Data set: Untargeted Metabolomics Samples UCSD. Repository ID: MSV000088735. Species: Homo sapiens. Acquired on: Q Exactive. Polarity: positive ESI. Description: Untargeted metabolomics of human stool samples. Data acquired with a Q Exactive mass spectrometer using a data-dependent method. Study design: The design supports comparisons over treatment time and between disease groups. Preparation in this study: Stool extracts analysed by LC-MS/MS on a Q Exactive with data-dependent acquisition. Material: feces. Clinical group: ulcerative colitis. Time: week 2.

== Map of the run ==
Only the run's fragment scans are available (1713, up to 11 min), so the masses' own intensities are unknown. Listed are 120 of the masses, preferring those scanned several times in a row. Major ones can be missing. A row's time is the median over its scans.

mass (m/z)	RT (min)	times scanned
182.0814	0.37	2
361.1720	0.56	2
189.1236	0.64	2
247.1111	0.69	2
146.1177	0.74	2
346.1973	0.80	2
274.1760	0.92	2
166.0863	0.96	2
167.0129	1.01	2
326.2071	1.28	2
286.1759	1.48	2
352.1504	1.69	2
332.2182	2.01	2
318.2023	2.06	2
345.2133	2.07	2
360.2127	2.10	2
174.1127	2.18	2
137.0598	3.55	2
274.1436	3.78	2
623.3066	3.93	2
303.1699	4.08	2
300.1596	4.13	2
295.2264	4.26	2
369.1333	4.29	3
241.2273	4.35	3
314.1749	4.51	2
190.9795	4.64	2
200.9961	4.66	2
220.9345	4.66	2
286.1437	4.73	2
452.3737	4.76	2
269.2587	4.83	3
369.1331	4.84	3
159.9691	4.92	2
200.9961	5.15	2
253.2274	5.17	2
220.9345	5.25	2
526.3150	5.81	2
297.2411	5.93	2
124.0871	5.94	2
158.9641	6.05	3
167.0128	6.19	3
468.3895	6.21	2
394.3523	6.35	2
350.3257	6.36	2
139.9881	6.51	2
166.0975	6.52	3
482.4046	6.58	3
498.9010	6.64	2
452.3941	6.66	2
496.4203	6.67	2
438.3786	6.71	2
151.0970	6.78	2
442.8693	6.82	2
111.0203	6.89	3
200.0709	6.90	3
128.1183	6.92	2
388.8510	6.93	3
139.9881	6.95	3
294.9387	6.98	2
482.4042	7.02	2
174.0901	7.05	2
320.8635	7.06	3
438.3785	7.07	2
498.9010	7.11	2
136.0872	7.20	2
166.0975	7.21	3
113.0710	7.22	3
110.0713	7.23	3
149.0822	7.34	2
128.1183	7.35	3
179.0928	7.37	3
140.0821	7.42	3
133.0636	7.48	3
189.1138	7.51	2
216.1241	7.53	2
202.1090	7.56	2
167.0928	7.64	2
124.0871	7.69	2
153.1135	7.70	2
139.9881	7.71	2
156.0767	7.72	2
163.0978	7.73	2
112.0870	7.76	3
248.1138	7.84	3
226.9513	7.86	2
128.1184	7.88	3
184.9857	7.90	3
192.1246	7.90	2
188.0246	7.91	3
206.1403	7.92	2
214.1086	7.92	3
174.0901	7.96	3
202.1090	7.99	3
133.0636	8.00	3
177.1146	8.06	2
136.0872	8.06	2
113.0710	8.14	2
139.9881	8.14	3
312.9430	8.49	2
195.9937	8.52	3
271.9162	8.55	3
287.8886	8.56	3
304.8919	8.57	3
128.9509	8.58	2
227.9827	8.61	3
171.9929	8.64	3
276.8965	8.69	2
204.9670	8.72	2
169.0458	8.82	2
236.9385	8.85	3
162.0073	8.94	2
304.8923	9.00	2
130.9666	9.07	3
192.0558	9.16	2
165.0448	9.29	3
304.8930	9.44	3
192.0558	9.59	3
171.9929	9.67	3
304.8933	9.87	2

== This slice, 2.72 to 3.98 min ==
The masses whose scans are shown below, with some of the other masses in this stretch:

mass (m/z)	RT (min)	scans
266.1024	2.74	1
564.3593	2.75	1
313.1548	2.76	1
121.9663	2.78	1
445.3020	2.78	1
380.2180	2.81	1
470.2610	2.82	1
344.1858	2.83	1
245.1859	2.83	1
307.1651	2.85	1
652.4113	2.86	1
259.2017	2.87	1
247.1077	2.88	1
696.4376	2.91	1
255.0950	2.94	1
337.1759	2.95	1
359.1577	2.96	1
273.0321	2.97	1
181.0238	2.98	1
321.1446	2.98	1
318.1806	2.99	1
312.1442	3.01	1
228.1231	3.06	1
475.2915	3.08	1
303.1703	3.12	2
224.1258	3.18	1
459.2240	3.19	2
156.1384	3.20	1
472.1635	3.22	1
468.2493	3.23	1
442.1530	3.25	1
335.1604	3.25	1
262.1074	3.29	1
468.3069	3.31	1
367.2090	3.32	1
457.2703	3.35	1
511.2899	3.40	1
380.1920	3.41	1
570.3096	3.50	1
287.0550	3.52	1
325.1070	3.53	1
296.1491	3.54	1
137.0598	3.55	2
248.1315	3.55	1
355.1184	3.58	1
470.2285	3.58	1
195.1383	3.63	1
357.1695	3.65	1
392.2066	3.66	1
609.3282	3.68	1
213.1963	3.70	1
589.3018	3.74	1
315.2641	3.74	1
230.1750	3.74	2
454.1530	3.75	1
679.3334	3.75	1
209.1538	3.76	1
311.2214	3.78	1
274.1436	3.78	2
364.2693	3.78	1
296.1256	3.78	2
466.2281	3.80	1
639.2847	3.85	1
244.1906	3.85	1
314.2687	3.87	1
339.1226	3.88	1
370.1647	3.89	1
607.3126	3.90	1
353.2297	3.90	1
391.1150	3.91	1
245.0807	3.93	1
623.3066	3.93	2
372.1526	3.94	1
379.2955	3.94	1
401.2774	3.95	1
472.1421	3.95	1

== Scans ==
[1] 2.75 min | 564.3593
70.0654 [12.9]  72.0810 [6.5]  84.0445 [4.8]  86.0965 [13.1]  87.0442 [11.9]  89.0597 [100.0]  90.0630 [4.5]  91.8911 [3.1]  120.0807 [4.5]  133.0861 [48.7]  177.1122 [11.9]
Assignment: The ion is C24H54NO13+.
Assigned peaks: m/z 87.0442 C4H7O2+ | m/z 89.0597 C4H9O2+ | m/z 133.0861 C6H13O3+ | m/z 177.1122 C8H17O4+

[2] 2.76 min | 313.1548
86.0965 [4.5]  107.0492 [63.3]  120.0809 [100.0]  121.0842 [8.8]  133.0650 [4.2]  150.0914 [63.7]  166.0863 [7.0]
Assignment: Ion C18H21N2O3+, likely [M+H]+ of C18H20N2O3; structure open.
Assigned peaks: m/z 86.0965 C5H12N+ | m/z 107.0492 C7H7O+ | m/z 120.0809 C8H10N+ | m/z 133.0650 C9H9O+ | m/z 150.0914 C9H12NO+ | m/z 166.0863 C9H12NO2+
Candidates for C18H20N2O3 [M+H]+, with the chance of each: Phe-Phe, NC(Cc1ccccc1)C(=O)NC(Cc1ccccc1)C(=O)O 0.26 | not listed 0.74

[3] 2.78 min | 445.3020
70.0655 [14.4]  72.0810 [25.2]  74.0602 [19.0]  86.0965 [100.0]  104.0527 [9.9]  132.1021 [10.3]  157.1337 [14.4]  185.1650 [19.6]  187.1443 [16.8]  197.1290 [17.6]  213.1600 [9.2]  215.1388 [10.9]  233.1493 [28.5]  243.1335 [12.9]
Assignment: Ion C21H41N4O6+, likely [M+H]+ of C21H40N4O6; structure open.
Assigned peaks: m/z 70.0655 C4H8N+ | m/z 72.0810 C4H10N+ | m/z 74.0602 C3H8NO+ | m/z 86.0965 C5H12N+ | m/z 132.1021 C6H14NO2+ | m/z 157.1337 C8H17N2O+ | m/z 185.1650 C10H21N2O+ | m/z 187.1443 C9H19N2O2+ | m/z 197.1290 C10H17N2O2+ | m/z 213.1600 C11H21N2O2+ | m/z 215.1388 C10H19N2O3+ | m/z 233.1493 C10H21N2O4+ | m/z 243.1335 C11H19N2O4+

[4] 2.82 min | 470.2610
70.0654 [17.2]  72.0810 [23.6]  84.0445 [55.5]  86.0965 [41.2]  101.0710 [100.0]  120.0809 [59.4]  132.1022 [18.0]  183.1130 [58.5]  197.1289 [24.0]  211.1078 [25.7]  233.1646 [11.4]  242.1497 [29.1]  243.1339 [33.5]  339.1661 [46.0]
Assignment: Ion C21H36N5O7+, likely [M+H]+ of C21H35N5O7; structure open. Class: Polypeptides.
Assigned peaks: m/z 70.0654 C4H8N+ | m/z 72.0810 C4H10N+ | m/z 84.0445 C4H6NO+ | m/z 86.0965 C5H12N+ | m/z 101.0710 C4H9N2O+ | m/z 120.0809 C8H10N+ | m/z 132.1022 C6H14NO2+ | m/z 183.1130 C9H15N2O2+ | m/z 197.1289 C10H17N2O2+ | m/z 211.1078 C10H15N2O3+ | m/z 233.1646 C14H21N2O+ | m/z 242.1497 C11H20N3O3+ | m/z 243.1339 C11H19N2O4+ | m/z 339.1661 C15H23N4O5+

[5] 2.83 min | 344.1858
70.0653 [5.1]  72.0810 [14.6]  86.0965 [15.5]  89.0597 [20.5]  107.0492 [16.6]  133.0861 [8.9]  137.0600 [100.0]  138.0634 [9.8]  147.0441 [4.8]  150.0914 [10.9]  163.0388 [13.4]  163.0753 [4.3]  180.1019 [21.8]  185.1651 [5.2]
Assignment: The ion is C20H26NO4+.
Assigned peaks: m/z 70.0653 C4H8N+ | m/z 72.0810 C4H10N+ | m/z 86.0965 C5H12N+ | m/z 107.0492 C7H7O+ | m/z 137.0600 C8H9O2+ | m/z 147.0441 C9H7O2+ | m/z 150.0914 C9H12NO+ | m/z 163.0388 C9H7O3+ | m/z 163.0753 C10H11O2+ | m/z 180.1019 C10H14NO2+

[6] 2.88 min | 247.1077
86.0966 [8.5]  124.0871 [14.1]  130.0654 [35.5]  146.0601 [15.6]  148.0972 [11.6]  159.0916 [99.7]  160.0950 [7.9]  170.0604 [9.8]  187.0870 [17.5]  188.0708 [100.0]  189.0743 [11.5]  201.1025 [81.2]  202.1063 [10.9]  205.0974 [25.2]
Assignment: Level 3: C13H14N2O3 | [M+H]+ | N-Acetyltryptophan or isomer | CC(=O)NC(Cc1c[nH]c2ccccc12)C(=O)O.
Assigned peaks: m/z 130.0654 C9H8N+ | m/z 146.0601 C9H8NO+ | m/z 159.0916 C10H11N2+ loss of C3H4O3 | m/z 170.0604 C11H8NO+ loss of C2H7NO2 | m/z 187.0870 C11H11N2O+ loss of C2H4O2 | m/z 188.0708 C11H10NO2+ loss of C2H5NO | m/z 201.1025 C12H13N2O+ loss of CH2O2 | m/z 205.0974 C11H13N2O2+ loss of C2H2O

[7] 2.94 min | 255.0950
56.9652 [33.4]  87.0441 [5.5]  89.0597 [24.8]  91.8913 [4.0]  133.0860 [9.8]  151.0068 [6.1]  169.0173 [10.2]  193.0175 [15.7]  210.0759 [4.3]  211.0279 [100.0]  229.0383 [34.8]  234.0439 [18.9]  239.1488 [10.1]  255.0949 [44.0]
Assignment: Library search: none. No confident formula. Fragments with one fitting formula: 133.0860 C6H13O3+, 89.0597 C4H9O2+, 87.0441 C4H7O2+.

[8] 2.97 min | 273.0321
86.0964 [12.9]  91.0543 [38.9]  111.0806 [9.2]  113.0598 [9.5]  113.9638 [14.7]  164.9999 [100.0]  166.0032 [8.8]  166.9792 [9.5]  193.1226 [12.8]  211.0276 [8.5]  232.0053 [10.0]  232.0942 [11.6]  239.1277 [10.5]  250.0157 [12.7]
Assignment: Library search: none. No confident formula. Fragments with one fitting formula: 91.0543 C7H7+.

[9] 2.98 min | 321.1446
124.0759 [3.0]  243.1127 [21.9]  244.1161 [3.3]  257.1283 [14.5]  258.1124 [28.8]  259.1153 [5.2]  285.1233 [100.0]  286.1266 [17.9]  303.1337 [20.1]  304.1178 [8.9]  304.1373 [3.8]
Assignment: Ion C16H21N2O5+, likely [M+H]+ of C16H20N2O5; structure open.
Assigned peaks: m/z 243.1127 C14H15N2O2+ loss of C2H6O3 | m/z 257.1283 C15H17N2O2+ loss of CH2O2 + H2O | m/z 258.1124 C15H16NO3+ loss of CH5NO2 | m/z 285.1233 C16H17N2O3+ loss of 2 H2O | m/z 303.1337 C16H19N2O4+ loss of H2O | m/z 304.1178 C16H18NO5+ loss of NH3

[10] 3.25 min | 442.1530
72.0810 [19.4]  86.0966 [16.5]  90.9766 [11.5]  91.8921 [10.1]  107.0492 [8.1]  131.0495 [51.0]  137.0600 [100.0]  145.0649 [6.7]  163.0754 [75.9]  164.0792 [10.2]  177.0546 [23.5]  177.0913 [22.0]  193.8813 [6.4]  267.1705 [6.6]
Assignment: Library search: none. Candidate ion formulas, none certain: C20H28NO8S+, score 0.25. Fragments with one fitting formula: 137.0600 C8H9O2+, 107.0492 C7H7O+, 86.0966 C5H12N+, 72.0810 C4H10N+.

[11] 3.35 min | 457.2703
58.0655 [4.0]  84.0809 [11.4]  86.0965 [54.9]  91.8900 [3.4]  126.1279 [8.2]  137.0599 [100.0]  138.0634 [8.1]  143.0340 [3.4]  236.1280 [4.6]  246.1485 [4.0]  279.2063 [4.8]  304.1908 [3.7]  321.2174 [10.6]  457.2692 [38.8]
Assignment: Best ion formula, uncertain: C26H37N2O5+.
Assigned peaks: m/z 58.0655 C3H8N+ | m/z 84.0809 C5H10N+ | m/z 86.0965 C5H12N+ | m/z 126.1279 C8H16N+ | m/z 137.0599 C8H9O2+ | m/z 236.1280 C13H18NO3+ | m/z 279.2063 C16H27N2O2+ | m/z 321.2174 C18H29N2O3+ | m/z 457.2692 C26H37N2O5+ (precursor)

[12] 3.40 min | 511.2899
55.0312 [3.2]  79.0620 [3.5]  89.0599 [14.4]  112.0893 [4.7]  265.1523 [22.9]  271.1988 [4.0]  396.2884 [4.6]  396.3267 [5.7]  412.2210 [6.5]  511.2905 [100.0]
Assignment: Ion C26H40N4NaO5+, likely [M+Na]+ of C26H40N4O5; structure open. Class: Polypeptides. Another ion of the same compound would help confirm this.
Assigned peaks: m/z 265.1523 C12H22N2NaO3+ | m/z 271.1988 C12H28N2NaO3+ | m/z 396.2884 C24H39NNaO2+ | m/z 412.2210 C21H31N3NaO4+ loss of C5H9NO | m/z 511.2905 C26H40N4NaO5+ (precursor)

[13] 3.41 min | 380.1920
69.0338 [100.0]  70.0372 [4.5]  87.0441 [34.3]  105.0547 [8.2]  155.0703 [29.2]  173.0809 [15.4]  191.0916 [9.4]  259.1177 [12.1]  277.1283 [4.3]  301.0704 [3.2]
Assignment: Likely CC(O)CC(=O)OC(C)CC(=O)OC(C)CC(=O)OC(C)CC(=O)O (C16H26O9, [M+NH4]+). Class: Carboxylic acids and derivatives.
Assigned peaks: m/z 69.0338 C4H5O+ | m/z 87.0441 C4H7O2+ | m/z 105.0547 C4H9O3+ | m/z 155.0703 C8H11O3+ | m/z 173.0809 C8H13O4+ | m/z 191.0916 C8H15O5+ | m/z 259.1177 C12H19O6+ | m/z 277.1283 C12H21O7+
Candidates for C16H26O9 [M+NH4]+, with the chance of each: CC(O)CC(=O)OC(C)CC(=O)OC(C)CC(=O)OC(C)CC(=O)O 0.78 | not listed 0.22

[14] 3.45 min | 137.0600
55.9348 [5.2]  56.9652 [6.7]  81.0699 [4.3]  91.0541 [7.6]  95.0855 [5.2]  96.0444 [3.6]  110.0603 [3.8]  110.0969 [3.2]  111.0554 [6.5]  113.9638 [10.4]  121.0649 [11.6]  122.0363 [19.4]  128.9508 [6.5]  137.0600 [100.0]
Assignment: Best ion formula, uncertain: C8H9O2+.

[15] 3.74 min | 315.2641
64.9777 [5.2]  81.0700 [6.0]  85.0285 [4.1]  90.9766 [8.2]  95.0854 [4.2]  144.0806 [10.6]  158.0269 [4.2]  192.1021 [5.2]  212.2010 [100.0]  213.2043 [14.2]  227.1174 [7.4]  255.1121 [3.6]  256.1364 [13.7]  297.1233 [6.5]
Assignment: Ion C17H35N2O3+, likely [M+H]+ of C17H34N2O3; structure open. Class: Carboxylic acids and derivatives.
Assigned peaks: m/z 81.0700 C6H9+ | m/z 85.0285 C4H5O2+ | m/z 95.0854 C7H11+ | m/z 144.0806 C10H10N+ | m/z 212.2010 C13H26NO+
Candidates, with the chance of each: 2-[3-(decanoylamino)propyl-dimethylazaniumyl]acetate, CCCCCCCCCC(=O)NCCC[N+](C)(C)CC(=O)[O-] as [M+H]+ 0.20 | carboxymethyl-[3-(decanoylamino)propyl]-dimethylazanium, CCCCCCCCCC(=O)NCCC[N+](C)(C)CC(=O)O as [M]+ 0.11 | not listed 0.69

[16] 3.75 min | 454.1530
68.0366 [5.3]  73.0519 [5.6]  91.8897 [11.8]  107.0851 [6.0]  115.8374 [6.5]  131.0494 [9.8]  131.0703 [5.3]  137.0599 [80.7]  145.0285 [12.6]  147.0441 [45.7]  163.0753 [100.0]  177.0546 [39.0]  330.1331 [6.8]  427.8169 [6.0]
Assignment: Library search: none. Candidate ion formulas, none certain: C21H28NO8S+, score 0.40. Fragments with one fitting formula: 137.0599 C8H9O2+, 131.0703 C6H11O3+.

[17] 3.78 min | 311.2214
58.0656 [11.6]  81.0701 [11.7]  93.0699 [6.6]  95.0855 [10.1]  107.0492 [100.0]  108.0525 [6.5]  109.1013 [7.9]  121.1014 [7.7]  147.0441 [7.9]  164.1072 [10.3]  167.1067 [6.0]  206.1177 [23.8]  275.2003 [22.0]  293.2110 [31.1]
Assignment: The ion is C18H31O4+.
Assigned peaks: m/z 81.0701 C6H9+ | m/z 93.0699 C7H9+ | m/z 95.0855 C7H11+ | m/z 107.0492 C7H7O+ | m/z 109.1013 C8H13+ | m/z 121.1014 C9H13+ | m/z 147.0441 C9H7O2+ | m/z 167.1067 C10H15O2+ | m/z 275.2003 C18H27O2+ loss of 2 H2O | m/z 293.2110 C18H29O3+ loss of H2O

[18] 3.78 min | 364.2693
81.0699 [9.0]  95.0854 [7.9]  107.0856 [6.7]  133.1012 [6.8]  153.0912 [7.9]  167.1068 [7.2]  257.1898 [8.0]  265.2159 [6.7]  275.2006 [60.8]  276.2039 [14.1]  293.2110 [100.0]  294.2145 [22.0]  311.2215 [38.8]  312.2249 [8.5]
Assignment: Ion C18H38NO6+, likely [M+NH4]+ of C18H34O6; structure open. Class: Fatty Acyls.
Assigned peaks: m/z 81.0699 C6H9+ | m/z 95.0854 C7H11+ | m/z 107.0856 C8H11+ | m/z 133.1012 C10H13+ | m/z 153.0912 C9H13O2+ | m/z 167.1068 C10H15O2+ | m/z 265.2159 C17H29O2+ | m/z 275.2006 C18H27O2+ | m/z 293.2110 C18H29O3+ | m/z 311.2215 C18H31O4+ loss of 2 H2O + NH3
Candidates for C18H34O6 [M+NH4]+, with the chance of each: Phloionic acid, O=C(O)CCCCCCCC(O)C(O)CCCCCCCC(=O)O 0.46 | not listed 0.54

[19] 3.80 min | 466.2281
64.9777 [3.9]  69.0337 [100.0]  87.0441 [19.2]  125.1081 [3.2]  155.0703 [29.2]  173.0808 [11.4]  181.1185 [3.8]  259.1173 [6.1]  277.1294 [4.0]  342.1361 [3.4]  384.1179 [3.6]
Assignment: Tentatively CC(O)CC(=O)OC(C)CC(=O)OC(C)CC(=O)OC(C)CC(=O)OC(C)CC(=O)O (C20H32O11, [M+NH4]+). Class: Carboxylic acids and derivatives.
Assigned peaks: m/z 69.0337 C4H5O+ | m/z 87.0441 C4H7O2+ | m/z 155.0703 C8H11O3+ | m/z 173.0808 C8H13O4+ | m/z 259.1173 C12H19O6+ | m/z 277.1294 C12H21O7+
Candidates for C20H32O11 [M+NH4]+, with the chance of each: CC(O)CC(=O)OC(C)CC(=O)OC(C)CC(=O)OC(C)CC(=O)OC(C)CC(=O)O 0.66 | not listed 0.34

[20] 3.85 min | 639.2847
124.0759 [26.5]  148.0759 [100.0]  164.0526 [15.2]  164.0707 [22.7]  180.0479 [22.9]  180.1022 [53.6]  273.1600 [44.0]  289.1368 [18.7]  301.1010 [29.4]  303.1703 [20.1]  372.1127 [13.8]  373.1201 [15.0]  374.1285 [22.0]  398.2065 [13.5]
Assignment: Best ion formula, uncertain: C33H43N4O7S+.
Assigned peaks: m/z 124.0759 C7H10NO+ | m/z 148.0759 C9H10NO+ | m/z 164.0526 C9H10NS+ | m/z 164.0707 C9H10NO2+ | m/z 180.0479 C9H10NOS+ | m/z 180.1022 C10H14NO2+ | m/z 273.1600 C16H21N2O2+ | m/z 289.1368 C16H21N2OS+ | m/z 303.1703 C17H23N2O3+ | m/z 372.1127 C16H22NO7S+ | m/z 373.1201 C16H23NO7S+• | m/z 374.1285 C19H22N2O4S+•

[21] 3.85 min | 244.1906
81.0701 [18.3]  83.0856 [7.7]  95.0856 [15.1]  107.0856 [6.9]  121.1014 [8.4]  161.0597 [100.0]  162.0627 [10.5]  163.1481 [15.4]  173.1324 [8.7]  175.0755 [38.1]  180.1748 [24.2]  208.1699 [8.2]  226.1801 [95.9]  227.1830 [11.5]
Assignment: The ion is C13H26NO3+.
Assigned peaks: m/z 81.0701 C6H9+ | m/z 83.0856 C6H11+ | m/z 95.0856 C7H11+ | m/z 107.0856 C8H11+ | m/z 121.1014 C9H13+ | m/z 163.1481 C12H19+ | m/z 173.1324 C13H17+ | m/z 180.1748 C12H22N+ loss of CH2O2 + H2O | m/z 208.1699 C13H22NO+ loss of 2 H2O | m/z 226.1801 C13H24NO2+ loss of H2O

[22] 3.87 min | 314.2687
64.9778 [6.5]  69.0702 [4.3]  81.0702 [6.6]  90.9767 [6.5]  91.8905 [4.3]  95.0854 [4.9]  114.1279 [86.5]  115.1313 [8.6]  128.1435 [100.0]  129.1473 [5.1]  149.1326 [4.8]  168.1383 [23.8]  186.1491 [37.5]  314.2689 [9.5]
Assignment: The ion is C18H36NO3+.
Assigned peaks: m/z 69.0702 C5H9+ | m/z 81.0702 C6H9+ | m/z 95.0854 C7H11+ | m/z 114.1279 C7H16N+ | m/z 128.1435 C8H18N+ | m/z 149.1326 C11H17+ | m/z 168.1383 C10H18NO+ | m/z 186.1491 C10H20NO2+ | m/z 314.2689 C18H36NO3+ (precursor)

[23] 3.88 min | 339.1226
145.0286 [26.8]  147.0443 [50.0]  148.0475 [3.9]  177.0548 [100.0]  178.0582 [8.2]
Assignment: Tentative: Demethoxycurcumin (C20H18O5, [M+H]+), COc1cc(C=CC(=O)CC(=O)C=Cc2ccc(O)cc2)ccc1O, or a close isomer. (Phenylpropanoids and polyketides > Diarylheptanoids).
Assigned peaks: m/z 145.0286 C9H5O2+ | m/z 147.0443 C9H7O2+ | m/z 177.0548 C10H9O3+

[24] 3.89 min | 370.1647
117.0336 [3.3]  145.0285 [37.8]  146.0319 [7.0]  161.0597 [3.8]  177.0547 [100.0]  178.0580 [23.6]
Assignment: The ion is C21H24NO5+.
Assigned peaks: m/z 145.0285 C9H5O2+ | m/z 177.0547 C10H9O3+

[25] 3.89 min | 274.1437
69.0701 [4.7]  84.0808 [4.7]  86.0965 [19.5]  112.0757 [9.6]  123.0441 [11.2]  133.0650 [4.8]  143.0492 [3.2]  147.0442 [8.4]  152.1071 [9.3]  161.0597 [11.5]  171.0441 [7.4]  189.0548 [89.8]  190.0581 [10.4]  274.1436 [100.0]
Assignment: Tentatively O=C(C=CC=Cc1ccc(O)c(O)c1)N1CCCCC1 (C16H19NO3, [M+H]+). Class: Piperidines.
Assigned peaks: m/z 69.0701 C5H9+ | m/z 84.0808 C5H10N+ | m/z 86.0965 C5H12N+ | m/z 112.0757 C6H10NO+ | m/z 123.0441 C7H7O2+ | m/z 133.0650 C9H9O+ | m/z 147.0442 C9H7O2+ | m/z 152.1071 C9H14NO+ | m/z 161.0597 C10H9O2+ | m/z 171.0441 C11H7O2+ | m/z 189.0548 C11H9O3+ loss of C5H11N | m/z 274.1436 C16H20NO3+ (precursor)
Candidates for C16H19NO3 [M+H]+, with the chance of each: O=C(C=CC=Cc1ccc(O)c(O)c1)N1CCCCC1 0.66 | not listed 0.34

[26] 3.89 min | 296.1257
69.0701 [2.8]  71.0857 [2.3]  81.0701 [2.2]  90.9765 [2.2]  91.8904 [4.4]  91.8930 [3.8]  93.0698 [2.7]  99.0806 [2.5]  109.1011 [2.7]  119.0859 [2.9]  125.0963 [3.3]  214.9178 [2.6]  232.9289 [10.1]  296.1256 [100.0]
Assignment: Comes out with scan 25, and the two masses fit one molecule, C16H19NO3, as [M+H]+ there and [M+Na]+ here. Going by this scan only: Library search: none. No confident formula. Fragments with one fitting formula: 125.0963 C8H13O+, 119.0859 C9H11+, 109.1011 C8H13+, 99.0806 C6H11O+, 93.0698 C7H9+, 81.0701 C6H9+, 71.0857 C5H11+, 69.0701 C5H9+.

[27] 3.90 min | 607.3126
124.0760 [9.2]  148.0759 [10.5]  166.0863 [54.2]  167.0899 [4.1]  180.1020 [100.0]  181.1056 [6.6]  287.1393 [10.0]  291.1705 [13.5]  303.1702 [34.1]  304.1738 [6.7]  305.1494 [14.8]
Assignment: The ion is C33H43N4O7+. Class: Tetrapyrroles and derivatives.
Assigned peaks: m/z 124.0760 C7H10NO+ | m/z 148.0759 C9H10NO+ | m/z 166.0863 C9H12NO2+ | m/z 180.1020 C10H14NO2+ | m/z 287.1393 C16H19N2O3+ | m/z 291.1705 C16H23N2O3+ | m/z 303.1702 C17H23N2O3+ | m/z 305.1494 C16H21N2O4+

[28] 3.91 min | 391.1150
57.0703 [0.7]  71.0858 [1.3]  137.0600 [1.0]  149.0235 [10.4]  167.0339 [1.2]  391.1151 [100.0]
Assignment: Ion C21H20NaO6+, likely [M+Na]+ of C21H20O6; structure open.
Assigned peaks: m/z 57.0703 C4H9+ | m/z 71.0858 C5H11+ | m/z 137.0600 C8H9O2+ | m/z 149.0235 C8H5O3+ | m/z 167.0339 C8H7O4+ | m/z 391.1151 C21H20NaO6+ (precursor)
Candidates for C21H20O6 [M+Na]+, with the chance of each: curcumin, COc1cc(C=CC(=O)CC(=O)C=Cc2ccc(O)c(OC)c2)ccc1O 0.18 | not listed 0.82

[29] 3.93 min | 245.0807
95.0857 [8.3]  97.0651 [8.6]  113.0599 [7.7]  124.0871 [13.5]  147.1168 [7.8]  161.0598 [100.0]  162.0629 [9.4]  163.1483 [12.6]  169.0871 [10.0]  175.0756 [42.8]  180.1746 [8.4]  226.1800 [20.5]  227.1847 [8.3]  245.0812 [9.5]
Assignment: The ion is C14H13O4+. This scan alone may not settle the call.
Assigned peaks: m/z 97.0651 C6H9O+ | m/z 113.0599 C6H9O2+ | m/z 161.0598 C10H9O2+ loss of C4H4O2 | m/z 175.0756 C11H11O2+ loss of C3H2O2 | m/z 245.0812 C14H13O4+ (precursor)
Candidates, with the chance of each: COc1cc(C=CC2CC(O)=CC(=O)O2)ccc1O as [M+H-H2O]+ 0.08 | COc1ccc(C=Cc2cc(=O)cc(O)o2)cc1 as [M+H]+ (in silico) 0.03 | not listed 0.89

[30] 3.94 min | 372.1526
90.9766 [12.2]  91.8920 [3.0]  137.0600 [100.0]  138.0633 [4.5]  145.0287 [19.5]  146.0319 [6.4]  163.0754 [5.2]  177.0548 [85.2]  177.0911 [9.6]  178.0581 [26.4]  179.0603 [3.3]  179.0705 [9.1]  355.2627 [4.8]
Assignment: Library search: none. Candidate ion formulas, none certain: C17H23N3NaO5+, score 0.10. Fragments with one fitting formula: 137.0600 C8H9O2+.

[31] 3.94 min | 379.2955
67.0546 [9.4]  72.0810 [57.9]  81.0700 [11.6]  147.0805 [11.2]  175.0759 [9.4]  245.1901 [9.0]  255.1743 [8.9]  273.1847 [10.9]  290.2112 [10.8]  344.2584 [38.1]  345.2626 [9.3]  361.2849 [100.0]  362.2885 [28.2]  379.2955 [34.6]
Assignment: Ion C22H39N2O3+, likely [M+H]+ of C22H38N2O3; structure open.
Assigned peaks: m/z 67.0546 C5H7+ | m/z 72.0810 C4H10N+ | m/z 81.0700 C6H9+ | m/z 147.0805 C10H11O+ | m/z 175.0759 C11H11O2+ | m/z 245.1901 C17H25O+ | m/z 290.2112 C18H28NO2+ loss of C4H11NO | m/z 344.2584 C22H34NO2+ loss of H2O + NH3 | m/z 361.2849 C22H37N2O2+ loss of H2O | m/z 379.2955 C22H39N2O3+ (precursor)

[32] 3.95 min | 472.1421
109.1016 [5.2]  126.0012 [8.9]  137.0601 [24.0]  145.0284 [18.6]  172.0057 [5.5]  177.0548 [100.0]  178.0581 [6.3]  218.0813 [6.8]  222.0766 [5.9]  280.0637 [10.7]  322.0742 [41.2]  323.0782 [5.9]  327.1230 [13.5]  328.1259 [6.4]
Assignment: Ion C24H26NO7S+, likely [M+H]+ of C24H25NO7S; structure open.
Assigned peaks: m/z 109.1016 C8H13+ | m/z 126.0012 C5H4NOS+ | m/z 137.0601 C8H9O2+ | m/z 145.0284 C9H5O2+ | m/z 172.0057 C6H6NO3S+ | m/z 177.0548 C10H9O3+ | m/z 218.0813 C12H12NO3+ | m/z 222.0766 C11H12NO4+ | m/z 280.0637 C13H14NO4S+ | m/z 322.0742 C15H16NO5S+ | m/z 327.1230 C19H19O5+
Candidates for C24H25NO7S [M+H]+, with the chance of each: COc1cc(C=CC(=O)C=C(C=Cc2ccc(O)c(OC)c2)NC(CS)C(=O)O)ccc1O 0.12 | not listed 0.88

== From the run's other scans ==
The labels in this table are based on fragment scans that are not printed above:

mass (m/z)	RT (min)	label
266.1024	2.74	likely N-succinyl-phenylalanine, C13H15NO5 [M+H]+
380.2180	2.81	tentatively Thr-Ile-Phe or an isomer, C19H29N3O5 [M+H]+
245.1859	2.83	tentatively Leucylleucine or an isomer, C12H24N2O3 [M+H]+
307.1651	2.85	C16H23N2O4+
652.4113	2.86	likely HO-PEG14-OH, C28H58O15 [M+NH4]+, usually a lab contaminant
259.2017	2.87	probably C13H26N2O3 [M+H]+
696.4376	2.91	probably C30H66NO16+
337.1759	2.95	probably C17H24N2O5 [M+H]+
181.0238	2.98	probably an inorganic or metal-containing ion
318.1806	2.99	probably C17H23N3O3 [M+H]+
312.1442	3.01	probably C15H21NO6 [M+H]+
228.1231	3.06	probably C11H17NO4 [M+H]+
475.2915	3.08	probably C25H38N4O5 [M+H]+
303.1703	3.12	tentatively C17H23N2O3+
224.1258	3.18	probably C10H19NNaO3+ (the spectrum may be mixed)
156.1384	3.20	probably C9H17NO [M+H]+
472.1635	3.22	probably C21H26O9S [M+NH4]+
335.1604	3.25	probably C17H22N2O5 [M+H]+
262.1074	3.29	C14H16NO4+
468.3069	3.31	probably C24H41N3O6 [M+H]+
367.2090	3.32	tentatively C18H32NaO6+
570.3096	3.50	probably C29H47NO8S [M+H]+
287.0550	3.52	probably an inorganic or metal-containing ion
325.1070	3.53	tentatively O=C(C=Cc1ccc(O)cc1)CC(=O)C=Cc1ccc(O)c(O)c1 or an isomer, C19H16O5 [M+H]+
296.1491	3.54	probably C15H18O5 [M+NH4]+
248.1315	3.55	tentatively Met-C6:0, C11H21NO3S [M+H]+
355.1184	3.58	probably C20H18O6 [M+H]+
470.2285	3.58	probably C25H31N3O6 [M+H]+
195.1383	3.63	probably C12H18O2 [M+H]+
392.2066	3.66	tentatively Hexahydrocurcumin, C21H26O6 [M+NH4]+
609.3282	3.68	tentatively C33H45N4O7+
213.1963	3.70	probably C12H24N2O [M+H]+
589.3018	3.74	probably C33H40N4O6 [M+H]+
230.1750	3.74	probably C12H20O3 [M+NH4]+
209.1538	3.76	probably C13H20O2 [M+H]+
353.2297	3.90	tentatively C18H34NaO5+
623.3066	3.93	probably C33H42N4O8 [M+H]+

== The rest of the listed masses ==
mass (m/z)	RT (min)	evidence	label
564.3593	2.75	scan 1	C24H54NO13+
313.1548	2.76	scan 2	probably C18H20N2O3 [M+H]+
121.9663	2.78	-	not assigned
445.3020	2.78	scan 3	probably C21H40N4O6 [M+H]+
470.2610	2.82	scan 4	probably C21H35N5O7 [M+H]+
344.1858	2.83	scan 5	C20H26NO4+
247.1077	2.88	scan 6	tentatively N-Acetyltryptophan or an isomer, C13H14N2O3 [M+H]+
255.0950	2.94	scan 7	not assigned
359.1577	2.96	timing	probably [M+Na]+ of the molecule that gives 337.1759 (C17H24N2O5)
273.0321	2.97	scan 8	not assigned
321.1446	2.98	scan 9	probably C16H20N2O5 [M+H]+
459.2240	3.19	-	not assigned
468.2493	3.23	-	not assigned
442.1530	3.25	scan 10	not assigned
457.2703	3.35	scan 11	tentatively C26H37N2O5+
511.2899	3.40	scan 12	probably C26H40N4O5 [M+Na]+
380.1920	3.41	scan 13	likely CC(O)CC(=O)OC(C)CC(=O)OC(C)CC(=O)OC(C)CC(=O)O, C16H26O9 [M+NH4]+
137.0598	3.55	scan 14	tentatively C8H9O2+
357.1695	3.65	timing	probably [M+H-H2O]+ of the molecule that gives 392.2066 (tentatively Hexahydrocurcumin)
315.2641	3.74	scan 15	probably C17H34N2O3 [M+H]+
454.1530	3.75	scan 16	not assigned
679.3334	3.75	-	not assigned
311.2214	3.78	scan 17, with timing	probably [M+H-2H2O]+ of the molecule that gives 364.2693 (C18H34O6)
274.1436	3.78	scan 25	tentatively O=C(C=CC=Cc1ccc(O)c(O)c1)N1CCCCC1, C16H19NO3 [M+H]+
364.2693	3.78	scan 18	probably C18H34O6 [M+NH4]+
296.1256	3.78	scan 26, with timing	probably [M+Na]+ of the molecule that gives 274.1436 (tentatively O=C(C=CC=Cc1ccc(O)c(O)c1)N1CCCCC1)
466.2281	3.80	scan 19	tentatively CC(O)CC(=O)OC(C)CC(=O)OC(C)CC(=O)OC(C)CC(=O)OC(C)CC(=O)O, C20H32O11 [M+NH4]+
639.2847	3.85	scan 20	tentatively C33H43N4O7S+
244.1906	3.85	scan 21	C13H26NO3+
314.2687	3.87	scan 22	C18H36NO3+
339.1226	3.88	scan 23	tentatively Demethoxycurcumin or an isomer, C20H18O5 [M+H]+
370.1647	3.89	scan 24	C21H24NO5+
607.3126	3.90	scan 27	C33H43N4O7+
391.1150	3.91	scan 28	probably C21H20O6 [M+Na]+
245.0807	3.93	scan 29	probably C14H13O4+
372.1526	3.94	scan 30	not assigned
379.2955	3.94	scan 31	probably C22H38N2O3 [M+H]+
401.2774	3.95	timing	probably [M+Na]+ of the molecule that gives 379.2955 (C22H38N2O3)
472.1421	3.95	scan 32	probably C24H25NO7S [M+H]+

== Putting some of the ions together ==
- At 2.95 min, 2 masses probably come from one molecule, C17H24N2O5: 337.1759 [M+H]+ and 359.1577 [M+Na]+.
- At 3.66 min, 2 masses probably come from one molecule, tentatively Hexahydrocurcumin (C21H26O6): 392.2066 [M+NH4]+ and 357.1695 [M+H-H2O]+.
- At 3.78 min, 2 masses probably come from one molecule, tentatively O=C(C=CC=Cc1ccc(O)c(O)c1)N1CCCCC1 (C16H19NO3): 274.1436 [M+H]+ and 296.1256 [M+Na]+.
- At 3.78 min, 2 masses probably come from one molecule, C18H34O6: 364.2693 [M+NH4]+ and 311.2214 [M+H-2H2O]+.
- At 3.94 min, 2 masses probably come from one molecule, C22H38N2O3: 379.2955 [M+H]+ and 401.2774 [M+Na]+.